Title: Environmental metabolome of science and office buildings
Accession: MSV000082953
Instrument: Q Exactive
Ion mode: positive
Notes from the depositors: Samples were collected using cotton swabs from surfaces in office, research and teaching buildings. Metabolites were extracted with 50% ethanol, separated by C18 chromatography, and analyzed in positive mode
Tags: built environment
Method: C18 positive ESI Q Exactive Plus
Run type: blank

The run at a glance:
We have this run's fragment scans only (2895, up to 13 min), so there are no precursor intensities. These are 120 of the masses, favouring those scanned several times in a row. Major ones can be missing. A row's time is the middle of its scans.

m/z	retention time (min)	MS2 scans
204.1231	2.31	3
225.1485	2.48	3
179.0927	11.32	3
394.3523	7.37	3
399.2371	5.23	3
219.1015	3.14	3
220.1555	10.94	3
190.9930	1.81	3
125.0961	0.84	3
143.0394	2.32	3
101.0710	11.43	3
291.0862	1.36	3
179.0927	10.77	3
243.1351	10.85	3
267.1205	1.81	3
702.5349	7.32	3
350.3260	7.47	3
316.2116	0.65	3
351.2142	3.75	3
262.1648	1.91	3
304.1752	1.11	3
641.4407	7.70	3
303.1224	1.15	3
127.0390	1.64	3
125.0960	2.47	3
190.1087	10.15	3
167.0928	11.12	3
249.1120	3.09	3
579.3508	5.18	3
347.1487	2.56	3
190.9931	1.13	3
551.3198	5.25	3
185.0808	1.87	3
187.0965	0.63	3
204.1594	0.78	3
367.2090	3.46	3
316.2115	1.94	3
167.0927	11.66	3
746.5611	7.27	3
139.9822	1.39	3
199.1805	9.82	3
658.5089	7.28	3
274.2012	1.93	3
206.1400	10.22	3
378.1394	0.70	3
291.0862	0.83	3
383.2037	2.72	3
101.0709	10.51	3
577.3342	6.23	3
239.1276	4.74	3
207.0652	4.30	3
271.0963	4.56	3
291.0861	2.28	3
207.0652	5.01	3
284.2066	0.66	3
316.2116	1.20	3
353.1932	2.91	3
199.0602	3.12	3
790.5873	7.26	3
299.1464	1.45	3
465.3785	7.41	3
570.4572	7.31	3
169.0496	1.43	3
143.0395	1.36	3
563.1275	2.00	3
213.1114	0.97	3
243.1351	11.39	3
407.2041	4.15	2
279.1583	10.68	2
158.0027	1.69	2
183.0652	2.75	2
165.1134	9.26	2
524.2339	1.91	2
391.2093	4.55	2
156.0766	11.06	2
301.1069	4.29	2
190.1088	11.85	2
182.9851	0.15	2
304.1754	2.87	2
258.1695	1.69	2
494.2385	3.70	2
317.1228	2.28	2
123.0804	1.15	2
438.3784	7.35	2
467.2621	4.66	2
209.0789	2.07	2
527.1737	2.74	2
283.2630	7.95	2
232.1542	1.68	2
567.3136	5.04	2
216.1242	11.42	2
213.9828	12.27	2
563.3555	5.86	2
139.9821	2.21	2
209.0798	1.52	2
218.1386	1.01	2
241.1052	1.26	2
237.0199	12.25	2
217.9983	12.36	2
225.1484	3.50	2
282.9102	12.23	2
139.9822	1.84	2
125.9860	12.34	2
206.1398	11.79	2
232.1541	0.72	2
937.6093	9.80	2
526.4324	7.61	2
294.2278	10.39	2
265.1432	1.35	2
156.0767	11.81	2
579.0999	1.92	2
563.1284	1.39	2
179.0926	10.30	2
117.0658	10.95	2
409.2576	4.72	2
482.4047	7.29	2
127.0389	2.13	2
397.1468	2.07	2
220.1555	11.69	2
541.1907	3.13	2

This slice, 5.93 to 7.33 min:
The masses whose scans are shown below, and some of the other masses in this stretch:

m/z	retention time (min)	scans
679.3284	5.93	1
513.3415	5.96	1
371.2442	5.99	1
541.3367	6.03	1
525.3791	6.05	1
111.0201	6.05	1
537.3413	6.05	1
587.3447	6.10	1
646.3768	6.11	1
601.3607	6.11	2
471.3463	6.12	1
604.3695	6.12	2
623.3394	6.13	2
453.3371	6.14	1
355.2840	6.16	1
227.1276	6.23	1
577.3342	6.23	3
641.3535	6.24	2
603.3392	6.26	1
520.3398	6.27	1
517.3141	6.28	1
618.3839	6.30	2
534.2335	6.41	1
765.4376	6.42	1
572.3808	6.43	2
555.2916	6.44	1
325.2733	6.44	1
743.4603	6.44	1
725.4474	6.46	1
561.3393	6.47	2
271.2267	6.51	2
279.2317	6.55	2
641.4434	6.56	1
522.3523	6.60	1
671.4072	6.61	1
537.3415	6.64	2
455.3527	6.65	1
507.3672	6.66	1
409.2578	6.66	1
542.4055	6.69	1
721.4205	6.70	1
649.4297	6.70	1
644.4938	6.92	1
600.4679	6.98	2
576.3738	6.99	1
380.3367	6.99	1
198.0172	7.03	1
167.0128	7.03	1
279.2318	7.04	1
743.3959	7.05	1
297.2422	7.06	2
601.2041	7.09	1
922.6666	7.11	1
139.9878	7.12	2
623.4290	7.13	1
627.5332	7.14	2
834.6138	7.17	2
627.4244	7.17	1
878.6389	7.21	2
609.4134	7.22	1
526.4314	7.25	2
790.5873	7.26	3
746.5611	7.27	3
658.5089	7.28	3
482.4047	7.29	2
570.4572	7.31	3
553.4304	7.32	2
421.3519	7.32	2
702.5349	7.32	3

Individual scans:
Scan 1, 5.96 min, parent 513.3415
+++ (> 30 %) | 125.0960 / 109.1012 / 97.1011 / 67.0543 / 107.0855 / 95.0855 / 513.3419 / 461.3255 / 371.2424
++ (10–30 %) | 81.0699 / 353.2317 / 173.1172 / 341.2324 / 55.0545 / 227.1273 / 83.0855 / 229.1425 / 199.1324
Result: Ion C28H49O8+; neutral C28H48O8, RDBE 5; structure open.
Assigned peaks:
  513.3419 = precursor
  371.2424 = C20H35O6+
  353.2317 = C20H33O5+
  341.2324 = C19H33O5+
  229.1425 = C12H21O4+
  227.1273 = C12H19O4+
  199.1324 = C11H19O3+
  173.1172 = C9H17O3+
  109.1012 = C8H13+
  107.0855 = C8H11+
  97.1011 = C7H13+
  95.0855 = C7H11+
  83.0855 = C6H11+
  81.0699 = C6H9+
  67.0543 = C5H7+
  55.0545 = C4H7+

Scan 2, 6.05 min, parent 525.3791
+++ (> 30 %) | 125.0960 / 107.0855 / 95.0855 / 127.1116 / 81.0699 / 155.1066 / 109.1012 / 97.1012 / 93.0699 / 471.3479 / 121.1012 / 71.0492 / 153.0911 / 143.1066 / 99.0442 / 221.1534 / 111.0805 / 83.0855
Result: Ion C30H53O7+, likely [M+H]+ of C30H52O7; structure open. (p = 0.90). Class: Prenol lipids.
Assigned peaks:
  471.3479 = C30H47O4+ (loss of 3 H2O)
  221.1534 = C14H21O2+
  155.1066 = C9H15O2+
  153.0911 = C9H13O2+
  143.1066 = C8H15O2+
  127.1116 = C8H15O+
  111.0805 = C7H11O+
  109.1012 = C8H13+
  107.0855 = C8H11+
  99.0442 = C5H7O2+
  97.1012 = C7H13+
  95.0855 = C7H11+
  93.0699 = C7H9+
  83.0855 = C6H11+
  81.0699 = C6H9+
  71.0492 = C4H7O+

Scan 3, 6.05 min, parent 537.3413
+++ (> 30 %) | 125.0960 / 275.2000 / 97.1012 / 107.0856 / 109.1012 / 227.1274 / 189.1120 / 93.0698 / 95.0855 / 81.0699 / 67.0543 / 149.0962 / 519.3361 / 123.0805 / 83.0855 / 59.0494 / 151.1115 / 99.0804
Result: Ion formula C30H49O8+; adduct and structure open. (p = 0.93).
Assigned peaks:
  275.2000 = C18H27O2+
  227.1274 = C12H19O4+
  189.1120 = C9H17O4+
  151.1115 = C10H15O+
  149.0962 = C10H13O+
  123.0805 = C8H11O+
  109.1012 = C8H13+
  107.0856 = C8H11+
  99.0804 = C6H11O+
  97.1012 = C7H13+
  95.0855 = C7H11+
  93.0698 = C7H9+
  83.0855 = C6H11+
  81.0699 = C6H9+
  67.0543 = C5H7+
  59.0494 = C3H7O+

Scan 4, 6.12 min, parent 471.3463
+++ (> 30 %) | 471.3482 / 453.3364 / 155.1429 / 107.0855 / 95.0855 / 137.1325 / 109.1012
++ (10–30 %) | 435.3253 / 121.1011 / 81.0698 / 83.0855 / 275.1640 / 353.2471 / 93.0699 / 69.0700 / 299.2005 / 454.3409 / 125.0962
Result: Ion formula C30H47O4+; adduct and structure open. (p = 1.00).
Assigned peaks:
  471.3482 = precursor
  453.3364 = C30H45O3+ (loss of H2O)
  435.3253 = C30H43O2+ (loss of 2 H2O)
  353.2471 = C24H33O2+
  299.2005 = C20H27O2+
  275.1640 = C17H23O3+
  155.1429 = C10H19O+
  137.1325 = C10H17+
  109.1012 = C8H13+
  107.0855 = C8H11+
  95.0855 = C7H11+
  93.0699 = C7H9+
  83.0855 = C6H11+
  81.0698 = C6H9+
  69.0700 = C5H9+

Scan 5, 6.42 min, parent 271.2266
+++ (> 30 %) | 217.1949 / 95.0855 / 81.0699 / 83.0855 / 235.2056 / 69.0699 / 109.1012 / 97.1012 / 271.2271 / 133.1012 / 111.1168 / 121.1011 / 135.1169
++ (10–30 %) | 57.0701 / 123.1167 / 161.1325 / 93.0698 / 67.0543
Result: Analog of Nephrosteranic acid (CCCCCCCCCCCC1OC(=O)C(C)C1C(=O)O); mass difference -27.9949, -CO. 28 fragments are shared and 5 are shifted. That gives C16H30O3 ([M+H]+). The link is tentative.
Assigned peaks:
  271.2271 = precursor
  235.2056 = C16H27O+ (loss of 2 H2O)
  217.1949 = C16H25+ (loss of 3 H2O)
  135.1169 = C10H15+
  133.1012 = C10H13+
  123.1167 = C9H15+
  109.1012 = C8H13+
  97.1012 = C7H13+
  95.0855 = C7H11+
  93.0698 = C7H9+
  83.0855 = C6H11+
  81.0699 = C6H9+
  69.0699 = C5H9+
  67.0543 = C5H7+
  57.0701 = C4H9+

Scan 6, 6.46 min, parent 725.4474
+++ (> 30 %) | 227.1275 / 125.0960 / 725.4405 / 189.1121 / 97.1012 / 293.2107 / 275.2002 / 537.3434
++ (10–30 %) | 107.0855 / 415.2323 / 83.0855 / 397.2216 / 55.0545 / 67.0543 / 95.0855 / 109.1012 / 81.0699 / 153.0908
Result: Tentative formulas, best first: C39H65O12+ 0.85. The first would be C39H64O12 as [M+H]+. Assuming C39H65O12+: fragment formulas: 537.3434 C30H49O8+, 415.2323 C21H35O8+, 397.2216 C21H33O7+, 293.2107 C18H29O3+, 275.2002 C18H27O2+, 227.1275 C12H19O4+, 189.1121 C9H17O4+, 153.0908 C9H13O2+, 109.1012 C8H13+, 107.0855 C8H11+, 97.1012 C7H13+, 95.0855 C7H11+, 83.0855 C6H11+, 81.0699 C6H9+, 67.0543 C5H7+, 55.0545 C4H7+.

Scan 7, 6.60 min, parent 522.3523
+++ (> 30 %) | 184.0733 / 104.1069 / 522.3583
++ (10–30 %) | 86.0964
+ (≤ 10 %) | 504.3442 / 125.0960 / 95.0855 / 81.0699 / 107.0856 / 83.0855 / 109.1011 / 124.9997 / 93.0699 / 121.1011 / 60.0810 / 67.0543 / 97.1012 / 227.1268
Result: Ion formula C26H53NO7P+; adduct and structure open. (p = 1.00). Class: Glycerophospholipids.
Assigned peaks:
  522.3583 = precursor
  504.3442 = C26H51NO6P+ (loss of H2O)
  184.0733 = C5H15NO4P+
  124.9997 = C2H6O4P+
  109.1011 = C8H13+
  107.0856 = C8H11+
  104.1069 = C5H14NO+
  95.0855 = C7H11+
  93.0699 = C7H9+
  86.0964 = C5H12N+
  83.0855 = C6H11+
  81.0699 = C6H9+
  60.0810 = C3H10N+

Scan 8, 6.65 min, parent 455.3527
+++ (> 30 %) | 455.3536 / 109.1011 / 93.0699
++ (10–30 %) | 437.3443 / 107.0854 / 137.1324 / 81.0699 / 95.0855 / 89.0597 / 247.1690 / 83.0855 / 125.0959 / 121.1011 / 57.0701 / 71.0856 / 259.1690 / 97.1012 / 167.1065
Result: Ion C30H47O3+, likely [M+H]+ of C30H46O3; structure open. (p = 0.74).
Assigned peaks:
  455.3536 = precursor
  259.1690 = C17H23O2+
  247.1690 = C16H23O2+
  167.1065 = C10H15O2+
  137.1324 = C10H17+
  109.1011 = C8H13+
  107.0854 = C8H11+
  97.1012 = C7H13+
  95.0855 = C7H11+
  93.0699 = C7H9+
  83.0855 = C6H11+
  81.0699 = C6H9+
  71.0856 = C5H11+
  57.0701 = C4H9+

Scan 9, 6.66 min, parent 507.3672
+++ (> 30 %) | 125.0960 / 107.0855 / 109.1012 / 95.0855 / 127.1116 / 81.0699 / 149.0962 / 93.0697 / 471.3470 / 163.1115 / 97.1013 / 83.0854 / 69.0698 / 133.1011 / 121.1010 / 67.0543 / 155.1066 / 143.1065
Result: Ion formula C30H51O6+; adduct and structure open. (p = 0.93). Class: Prenol lipids.
Assigned peaks:
  471.3470 = C30H47O4+ (loss of 2 H2O)
  163.1115 = C11H15O+
  155.1066 = C9H15O2+
  149.0962 = C10H13O+
  143.1065 = C8H15O2+
  133.1011 = C10H13+
  127.1116 = C8H15O+
  109.1012 = C8H13+
  107.0855 = C8H11+
  97.1013 = C7H13+
  95.0855 = C7H11+
  93.0697 = C7H9+
  83.0854 = C6H11+
  81.0699 = C6H9+
  69.0698 = C5H9+
  67.0543 = C5H7+

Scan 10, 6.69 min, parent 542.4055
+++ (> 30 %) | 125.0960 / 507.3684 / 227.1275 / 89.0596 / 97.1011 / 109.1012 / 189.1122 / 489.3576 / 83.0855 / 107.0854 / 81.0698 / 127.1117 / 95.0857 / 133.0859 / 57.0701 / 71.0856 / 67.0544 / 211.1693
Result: [M+NH4]+ of C30H52O7; a weak lead is CC(CO)C1CCC(C)(C2CCC(C)(C3CCC(C4(C)CCC(C5(C)CCC(C(C)(C)O)O5)O4)O3)O2)O1 or something close to it. (p = 0.50).
Assigned peaks:
  507.3684 = C30H51O6+ (loss of H2O + NH3)
  489.3576 = C30H49O5+ (loss of 2 H2O + NH3)
  227.1275 = C12H19O4+
  211.1693 = C13H23O2+
  189.1122 = C9H17O4+
  127.1117 = C8H15O+
  109.1012 = C8H13+
  107.0854 = C8H11+
  97.1011 = C7H13+
  95.0857 = C7H11+
  83.0855 = C6H11+
  81.0698 = C6H9+
  71.0856 = C5H11+
  67.0544 = C5H7+
  57.0701 = C4H9+

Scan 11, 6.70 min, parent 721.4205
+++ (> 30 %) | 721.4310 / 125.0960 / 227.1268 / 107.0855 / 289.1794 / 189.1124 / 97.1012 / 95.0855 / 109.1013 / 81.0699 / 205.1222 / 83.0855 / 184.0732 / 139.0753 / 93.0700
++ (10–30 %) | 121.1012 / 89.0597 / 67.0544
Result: Low-mass fragments fit 139.0753 C8H11O2+, 109.1013 C8H13+, 107.0855 C8H11+, 97.1012 C7H13+, 95.0855 C7H11+, 93.0700 C7H9+, 89.0597 C4H9O2+, 83.0855 C6H11+, 81.0699 C6H9+, 67.0544 C5H7+.

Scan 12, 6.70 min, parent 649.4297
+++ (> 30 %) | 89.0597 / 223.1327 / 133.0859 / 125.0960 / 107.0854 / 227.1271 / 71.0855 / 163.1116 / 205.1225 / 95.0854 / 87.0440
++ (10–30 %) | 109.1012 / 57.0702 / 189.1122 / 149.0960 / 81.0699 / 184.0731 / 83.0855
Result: Tentative formulas, best first: C37H61O9+ 0.69. The first would be C37H60O9 as [M+H]+. Assuming C37H61O9+: peaks explained: 227.1271 C12H19O4+, 223.1327 C13H19O3+, 205.1225 C13H17O2+, 189.1122 C9H17O4+, 163.1116 C11H15O+, 149.0960 C10H13O+, 109.1012 C8H13+, 107.0854 C8H11+, 95.0854 C7H11+, 87.0440 C4H7O2+, 83.0855 C6H11+, 81.0699 C6H9+, 71.0855 C5H11+, 57.0702 C4H9+.

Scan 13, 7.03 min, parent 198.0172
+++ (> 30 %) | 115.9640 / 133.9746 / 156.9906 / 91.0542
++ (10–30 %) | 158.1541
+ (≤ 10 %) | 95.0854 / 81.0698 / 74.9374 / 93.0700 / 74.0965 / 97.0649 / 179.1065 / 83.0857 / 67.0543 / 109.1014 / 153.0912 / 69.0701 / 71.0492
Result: Not annotated.

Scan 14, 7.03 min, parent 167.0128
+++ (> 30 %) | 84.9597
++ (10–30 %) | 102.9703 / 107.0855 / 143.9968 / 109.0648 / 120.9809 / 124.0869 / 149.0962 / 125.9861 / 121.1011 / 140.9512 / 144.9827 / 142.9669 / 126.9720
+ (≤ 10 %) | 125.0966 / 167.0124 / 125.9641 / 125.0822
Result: Probably not a sample metabolite as such: calcium adduct ion, CaC5H7N2O2+. (p = 0.54)

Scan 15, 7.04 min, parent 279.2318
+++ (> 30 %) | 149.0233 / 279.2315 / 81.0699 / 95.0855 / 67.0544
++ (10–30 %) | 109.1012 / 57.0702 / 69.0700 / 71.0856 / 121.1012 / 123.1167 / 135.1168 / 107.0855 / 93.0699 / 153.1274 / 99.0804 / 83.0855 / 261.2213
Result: Ion formula C18H31O2+; adduct and structure open. (p = 1.00). Class: Fatty Acyls.
Assigned peaks:
  279.2315 = precursor
  261.2213 = C18H29O+ (loss of H2O)
  153.1274 = C10H17O+
  135.1168 = C10H15+
  123.1167 = C9H15+
  109.1012 = C8H13+
  107.0855 = C8H11+
  99.0804 = C6H11O+
  95.0855 = C7H11+
  93.0699 = C7H9+
  83.0855 = C6H11+
  81.0699 = C6H9+
  71.0856 = C5H11+
  69.0700 = C5H9+
  67.0544 = C5H7+
  57.0702 = C4H9+

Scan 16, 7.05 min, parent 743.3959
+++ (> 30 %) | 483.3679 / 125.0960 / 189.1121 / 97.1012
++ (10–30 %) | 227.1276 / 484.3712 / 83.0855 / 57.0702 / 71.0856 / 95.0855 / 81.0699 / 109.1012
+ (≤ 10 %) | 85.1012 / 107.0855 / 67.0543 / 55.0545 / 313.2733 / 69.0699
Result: Tentatively the lipid PI 25:1;O2 (C34H63O15P, [M+H]+). (p = 0.65).
Assigned peaks:
  483.3679 = C28H51O6+
  313.2733 = C19H37O3+
  227.1276 = C12H19O4+
  189.1121 = C9H17O4+
  109.1012 = C8H13+
  107.0855 = C8H11+
  97.1012 = C7H13+
  95.0855 = C7H11+
  85.1012 = C6H13+
  83.0855 = C6H11+
  81.0699 = C6H9+
  71.0856 = C5H11+
  69.0699 = C5H9+
  67.0543 = C5H7+
  57.0702 = C4H9+
  55.0545 = C4H7+

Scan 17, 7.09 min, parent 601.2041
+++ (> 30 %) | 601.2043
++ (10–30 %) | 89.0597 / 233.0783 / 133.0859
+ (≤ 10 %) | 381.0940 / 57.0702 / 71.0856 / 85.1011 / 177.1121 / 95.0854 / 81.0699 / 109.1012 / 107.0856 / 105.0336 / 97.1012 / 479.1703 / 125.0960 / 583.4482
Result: Ion C32H34NaO10+, likely [M+Na]+ of C32H34O10; structure open. This ion alone may not settle the call. (p = 0.79).
Assigned peaks:
  601.2043 = precursor
  479.1703 = C27H27O8+
  381.0940 = C19H18NaO7+
  233.0783 = C11H14NaO4+
  177.1121 = C8H17O4+
  133.0859 = C6H13O3+
  109.1012 = C8H13+
  107.0856 = C8H11+
  105.0336 = C7H5O+
  97.1012 = C7H13+
  95.0854 = C7H11+
  89.0597 = C4H9O2+
  85.1011 = C6H13+
  81.0699 = C6H9+
  71.0856 = C5H11+
  57.0702 = C4H9+

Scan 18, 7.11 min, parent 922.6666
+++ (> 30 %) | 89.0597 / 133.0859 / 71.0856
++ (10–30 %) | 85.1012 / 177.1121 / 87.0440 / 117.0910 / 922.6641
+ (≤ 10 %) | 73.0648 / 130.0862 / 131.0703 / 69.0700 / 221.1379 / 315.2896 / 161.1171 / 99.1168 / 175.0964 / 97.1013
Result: [M+NH4]+ of C45H92O17; a weak lead is CCCCCCCCCCCCCOCCOCCOCCOCCOCCOCCOCCOCCOCCOCCOCCOCCOCCOCCOCCOCCO or something close to it. (p = 0.51).
Assigned peaks:
  922.6641 = precursor
  315.2896 = C19H39O3+
  221.1379 = C10H21O5+
  177.1121 = C8H17O4+
  175.0964 = C8H15O4+
  161.1171 = C8H17O3+
  133.0859 = C6H13O3+
  131.0703 = C6H11O3+
  117.0910 = C6H13O2+
  99.1168 = C7H15+
  97.1013 = C7H13+
  89.0597 = C4H9O2+
  87.0440 = C4H7O2+
  85.1012 = C6H13+
  73.0648 = C4H9O+
  71.0856 = C5H11+
  69.0700 = C5H9+
Candidates for C45H92O17 [M+NH4]+, with the chance of each:
  CCCCCCCCCCCCCOCCOCCOCCOCCOCCOCCOCCOCCOCCOCCOCCOCCOCCOCCOCCOCCO: 0.33
  CC(C)CCCCCCCCCCOCCOCCOCCOCCOCCOCCOCCOCCOCCOCCOCCOCCOCCOCCOCCOCCO: 0.09
  none of these: 0.58

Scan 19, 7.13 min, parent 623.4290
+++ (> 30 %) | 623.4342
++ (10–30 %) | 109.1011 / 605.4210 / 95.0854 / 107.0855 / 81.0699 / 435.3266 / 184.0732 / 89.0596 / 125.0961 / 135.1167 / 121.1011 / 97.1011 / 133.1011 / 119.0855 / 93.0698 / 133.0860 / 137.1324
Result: Low-mass fragments fit 137.1324 C10H17+, 135.1167 C10H15+, 133.1011 C10H13+, 133.0860 C6H13O3+, 119.0855 C9H11+, 109.1011 C8H13+, 107.0855 C8H11+, 97.1011 C7H13+, 95.0854 C7H11+, 93.0698 C7H9+, 89.0596 C4H9O2+, 81.0699 C6H9+.

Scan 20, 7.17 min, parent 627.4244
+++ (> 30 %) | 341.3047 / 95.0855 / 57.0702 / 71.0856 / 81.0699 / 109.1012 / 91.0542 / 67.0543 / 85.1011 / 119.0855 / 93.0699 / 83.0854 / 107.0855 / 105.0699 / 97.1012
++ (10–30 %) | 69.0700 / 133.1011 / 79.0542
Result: Best ion formula, uncertain: C38H59O7+. This scan alone may not settle the call. (p = 0.83).
Assigned peaks:
  341.3047 = C21H41O3+
  133.1011 = C10H13+
  119.0855 = C9H11+
  109.1012 = C8H13+
  107.0855 = C8H11+
  105.0699 = C8H9+
  97.1012 = C7H13+
  95.0855 = C7H11+
  93.0699 = C7H9+
  91.0542 = C7H7+
  85.1011 = C6H13+
  83.0854 = C6H11+
  81.0699 = C6H9+
  79.0542 = C6H7+
  71.0856 = C5H11+
  69.0700 = C5H9+
  67.0543 = C5H7+
  57.0702 = C4H9+

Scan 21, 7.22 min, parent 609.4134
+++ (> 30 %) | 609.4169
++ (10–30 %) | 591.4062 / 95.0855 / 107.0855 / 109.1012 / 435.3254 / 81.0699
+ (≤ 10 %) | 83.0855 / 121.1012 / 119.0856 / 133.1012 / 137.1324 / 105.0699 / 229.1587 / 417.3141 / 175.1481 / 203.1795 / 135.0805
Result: Best ion formula, uncertain: C38H57O6+. (p = 0.64).
Assigned peaks:
  609.4169 = precursor
  435.3254 = C30H43O2+
  417.3141 = C30H41O+
  229.1587 = C16H21O+
  203.1795 = C15H23+
  175.1481 = C13H19+
  137.1324 = C10H17+
  135.0805 = C9H11O+
  133.1012 = C10H13+
  119.0856 = C9H11+
  109.1012 = C8H13+
  107.0855 = C8H11+
  105.0699 = C8H9+
  95.0855 = C7H11+
  83.0855 = C6H11+
  81.0699 = C6H9+

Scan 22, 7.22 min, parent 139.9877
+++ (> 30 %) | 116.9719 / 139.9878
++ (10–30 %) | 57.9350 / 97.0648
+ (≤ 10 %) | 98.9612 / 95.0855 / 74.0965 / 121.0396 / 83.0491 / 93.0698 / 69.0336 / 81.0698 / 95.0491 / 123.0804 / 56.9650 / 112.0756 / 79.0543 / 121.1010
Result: Reads as inorganic or metal-containing ion. (p = 0.80)

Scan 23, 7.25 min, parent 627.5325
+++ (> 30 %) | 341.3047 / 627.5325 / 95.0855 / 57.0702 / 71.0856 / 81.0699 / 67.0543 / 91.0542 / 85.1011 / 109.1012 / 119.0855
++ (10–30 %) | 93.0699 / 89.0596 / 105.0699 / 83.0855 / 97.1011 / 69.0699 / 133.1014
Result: Best ion formula, uncertain: C41H71O4+. (p = 0.51).
Assigned peaks:
  627.5325 = precursor
  341.3047 = C21H41O3+
  133.1014 = C10H13+
  119.0855 = C9H11+
  109.1012 = C8H13+
  105.0699 = C8H9+
  97.1011 = C7H13+
  95.0855 = C7H11+
  93.0699 = C7H9+
  91.0542 = C7H7+
  85.1011 = C6H13+
  83.0855 = C6H11+
  81.0699 = C6H9+
  71.0856 = C5H11+
  69.0699 = C5H9+
  67.0543 = C5H7+
  57.0702 = C4H9+

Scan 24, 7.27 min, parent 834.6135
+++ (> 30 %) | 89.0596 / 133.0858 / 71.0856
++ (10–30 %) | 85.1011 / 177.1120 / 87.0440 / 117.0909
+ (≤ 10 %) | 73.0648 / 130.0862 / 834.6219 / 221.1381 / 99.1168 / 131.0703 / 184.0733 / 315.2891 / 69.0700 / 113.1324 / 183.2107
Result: [M+NH4]+ of C41H84O15; a weak lead is CCCCCCCCCCCCCOCCOCCOCCOCCOCCOCCOCCOCCOCCOCCOCCOCCOCCOCCO or something close to it. (p = 0.51). Class: Organooxygen compounds.
Assigned peaks:
  834.6219 = precursor
  315.2891 = C19H39O3+
  221.1381 = C10H21O5+
  177.1120 = C8H17O4+
  133.0858 = C6H13O3+
  131.0703 = C6H11O3+
  117.0909 = C6H13O2+
  99.1168 = C7H15+
  89.0596 = C4H9O2+
  87.0440 = C4H7O2+
  85.1011 = C6H13+
  73.0648 = C4H9O+
  71.0856 = C5H11+
Candidates for C41H84O15 [M+NH4]+, with the chance of each:
  CCCCCCCCCCCCCOCCOCCOCCOCCOCCOCCOCCOCCOCCOCCOCCOCCOCCOCCO: 0.37
  CC(C)CCCCCCCCCCOCCOCCOCCOCCOCCOCCOCCOCCOCCOCCOCCOCCOCCOCCO: 0.05
  none of these: 0.58

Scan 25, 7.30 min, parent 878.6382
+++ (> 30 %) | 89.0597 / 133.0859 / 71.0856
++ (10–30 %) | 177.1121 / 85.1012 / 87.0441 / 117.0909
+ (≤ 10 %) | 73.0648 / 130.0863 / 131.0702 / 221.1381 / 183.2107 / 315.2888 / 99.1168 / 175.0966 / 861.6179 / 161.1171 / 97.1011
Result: [M+NH4]+ of C43H88O16; a weak lead is CCCCCCCCCCCCCOCCOCCOCCOCCOCCOCCOCCOCCOCCOCCOCCOCCOCCOCCOCCO or something close to it. (p = 0.51).
Assigned peaks:
  315.2888 = C19H39O3+
  221.1381 = C10H21O5+
  183.2107 = C13H27+
  177.1121 = C8H17O4+
  175.0966 = C8H15O4+
  133.0859 = C6H13O3+
  131.0702 = C6H11O3+
  117.0909 = C6H13O2+
  99.1168 = C7H15+
  89.0597 = C4H9O2+
  87.0441 = C4H7O2+
  85.1012 = C6H13+
  73.0648 = C4H9O+
  71.0856 = C5H11+
Candidates for C43H88O16 [M+NH4]+, with the chance of each:
  CCCCCCCCCCCCCOCCOCCOCCOCCOCCOCCOCCOCCOCCOCCOCCOCCOCCOCCOCCO: 0.28
  CC(C)CCCCCCCCCCOCCOCCOCCOCCOCCOCCOCCOCCOCCOCCOCCOCCOCCOCCOCCO: 0.07
  none of these: 0.65

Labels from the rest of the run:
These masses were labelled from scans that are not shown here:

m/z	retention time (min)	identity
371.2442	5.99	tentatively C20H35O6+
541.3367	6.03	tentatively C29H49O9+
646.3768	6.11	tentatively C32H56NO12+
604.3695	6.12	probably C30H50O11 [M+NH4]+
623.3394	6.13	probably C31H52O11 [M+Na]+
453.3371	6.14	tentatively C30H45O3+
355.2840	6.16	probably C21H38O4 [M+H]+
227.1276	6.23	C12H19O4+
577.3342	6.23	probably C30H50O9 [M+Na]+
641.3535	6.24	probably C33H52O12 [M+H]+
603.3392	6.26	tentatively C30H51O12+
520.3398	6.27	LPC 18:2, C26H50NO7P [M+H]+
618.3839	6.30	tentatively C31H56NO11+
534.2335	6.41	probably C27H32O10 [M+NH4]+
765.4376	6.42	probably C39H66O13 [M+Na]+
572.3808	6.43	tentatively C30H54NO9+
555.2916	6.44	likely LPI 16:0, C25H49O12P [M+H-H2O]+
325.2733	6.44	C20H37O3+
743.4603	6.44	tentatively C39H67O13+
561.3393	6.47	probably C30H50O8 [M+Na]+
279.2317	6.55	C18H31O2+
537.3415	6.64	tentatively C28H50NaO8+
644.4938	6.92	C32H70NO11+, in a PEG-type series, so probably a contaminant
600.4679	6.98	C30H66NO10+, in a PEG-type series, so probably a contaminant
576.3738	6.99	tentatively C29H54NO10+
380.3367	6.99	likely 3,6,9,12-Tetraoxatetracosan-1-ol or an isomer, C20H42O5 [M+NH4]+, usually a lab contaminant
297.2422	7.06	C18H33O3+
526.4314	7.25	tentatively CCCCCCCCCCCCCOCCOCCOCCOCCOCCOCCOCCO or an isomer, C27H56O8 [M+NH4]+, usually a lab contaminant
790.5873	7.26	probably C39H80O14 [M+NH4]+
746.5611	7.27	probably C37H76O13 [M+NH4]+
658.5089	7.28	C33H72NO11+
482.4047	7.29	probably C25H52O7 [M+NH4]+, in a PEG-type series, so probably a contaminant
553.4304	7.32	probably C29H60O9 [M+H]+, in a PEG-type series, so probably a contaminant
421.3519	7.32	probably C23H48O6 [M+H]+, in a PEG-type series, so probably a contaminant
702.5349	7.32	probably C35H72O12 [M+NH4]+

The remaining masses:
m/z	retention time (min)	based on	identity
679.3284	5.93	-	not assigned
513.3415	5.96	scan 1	C28H49O8+
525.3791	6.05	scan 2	probably C30H52O7 [M+H]+
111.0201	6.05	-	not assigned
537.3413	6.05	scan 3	C30H49O8+
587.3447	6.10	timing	probably [M+H]+ of the molecule that gives 604.3695 (C30H50O11)
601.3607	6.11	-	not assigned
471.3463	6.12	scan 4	C30H47O4+
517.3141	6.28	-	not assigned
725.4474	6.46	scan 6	not assigned
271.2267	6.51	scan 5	probably C16H30O3 [M+H]+
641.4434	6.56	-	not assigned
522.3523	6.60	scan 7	C26H53NO7P+
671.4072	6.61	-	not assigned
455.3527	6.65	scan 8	probably C30H46O3 [M+H]+
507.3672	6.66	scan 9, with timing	probably [M+H-H2O]+ of the molecule that gives 542.4055 (C30H52O7)
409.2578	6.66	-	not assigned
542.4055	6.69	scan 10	tentatively CC(CO)C1CCC(C)(C2CCC(C)(C3CCC(C4(C)CCC(C5(C)CCC(C(C)(C)O)O5)O4)O3)O2)O1 or an isomer, C30H52O7 [M+NH4]+
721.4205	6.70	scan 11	not assigned
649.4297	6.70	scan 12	not assigned
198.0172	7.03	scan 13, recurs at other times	not assigned (perhaps background, or a peak's tail)
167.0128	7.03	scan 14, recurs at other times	probably a calcium adduct ion (perhaps background, or a peak's tail)
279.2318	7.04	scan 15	C18H31O2+
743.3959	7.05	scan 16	tentatively PI 25:1;O2, C34H63O15P [M+H]+
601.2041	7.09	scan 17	probably C32H34O10 [M+Na]+
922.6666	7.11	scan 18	tentatively CCCCCCCCCCCCCOCCOCCOCCOCCOCCOCCOCCOCCOCCOCCOCCOCCOCCOCCOCCOCCO or an isomer, C45H92O17 [M+NH4]+, usually a lab contaminant
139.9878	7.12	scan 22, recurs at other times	probably an inorganic or metal-containing ion (perhaps background, or a peak's tail)
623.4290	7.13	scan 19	not assigned
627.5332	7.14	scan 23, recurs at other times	tentatively C41H71O4+ (perhaps background, or a peak's tail)
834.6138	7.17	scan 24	tentatively CCCCCCCCCCCCCOCCOCCOCCOCCOCCOCCOCCOCCOCCOCCOCCOCCOCCOCCO or an isomer, C41H84O15 [M+NH4]+, usually a lab contaminant
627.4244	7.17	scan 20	tentatively C38H59O7+
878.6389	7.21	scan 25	tentatively CCCCCCCCCCCCCOCCOCCOCCOCCOCCOCCOCCOCCOCCOCCOCCOCCOCCOCCOCCO or an isomer, C43H88O16 [M+NH4]+, usually a lab contaminant
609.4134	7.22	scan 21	tentatively C38H57O6+
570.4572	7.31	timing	probably [M+NH4]+ of the molecule that gives 553.4304 (C29H60O9), in a PEG-type series, so probably a contaminant

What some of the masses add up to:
- At 6.12 min, 2 masses probably come from one molecule, C30H50O11: 604.3695 [M+NH4]+ and 587.3447 [M+H]+.
- At 6.69 min, 2 masses probably come from one molecule, tentatively CC(CO)C1CCC(C)(C2CCC(C)(C3CCC(C4(C)CCC(C5(C)CCC(C(C)(C)O)O5)O4)O3)O2)O1 or an isomer (C30H52O7): 542.4055 [M+NH4]+ and 507.3672 [M+H-H2O]+.
- At 7.32 min, 2 masses probably come from one molecule, C29H60O9, in a PEG-type series, so probably a contaminant: 553.4304 [M+H]+ and 570.4572 [M+NH4]+.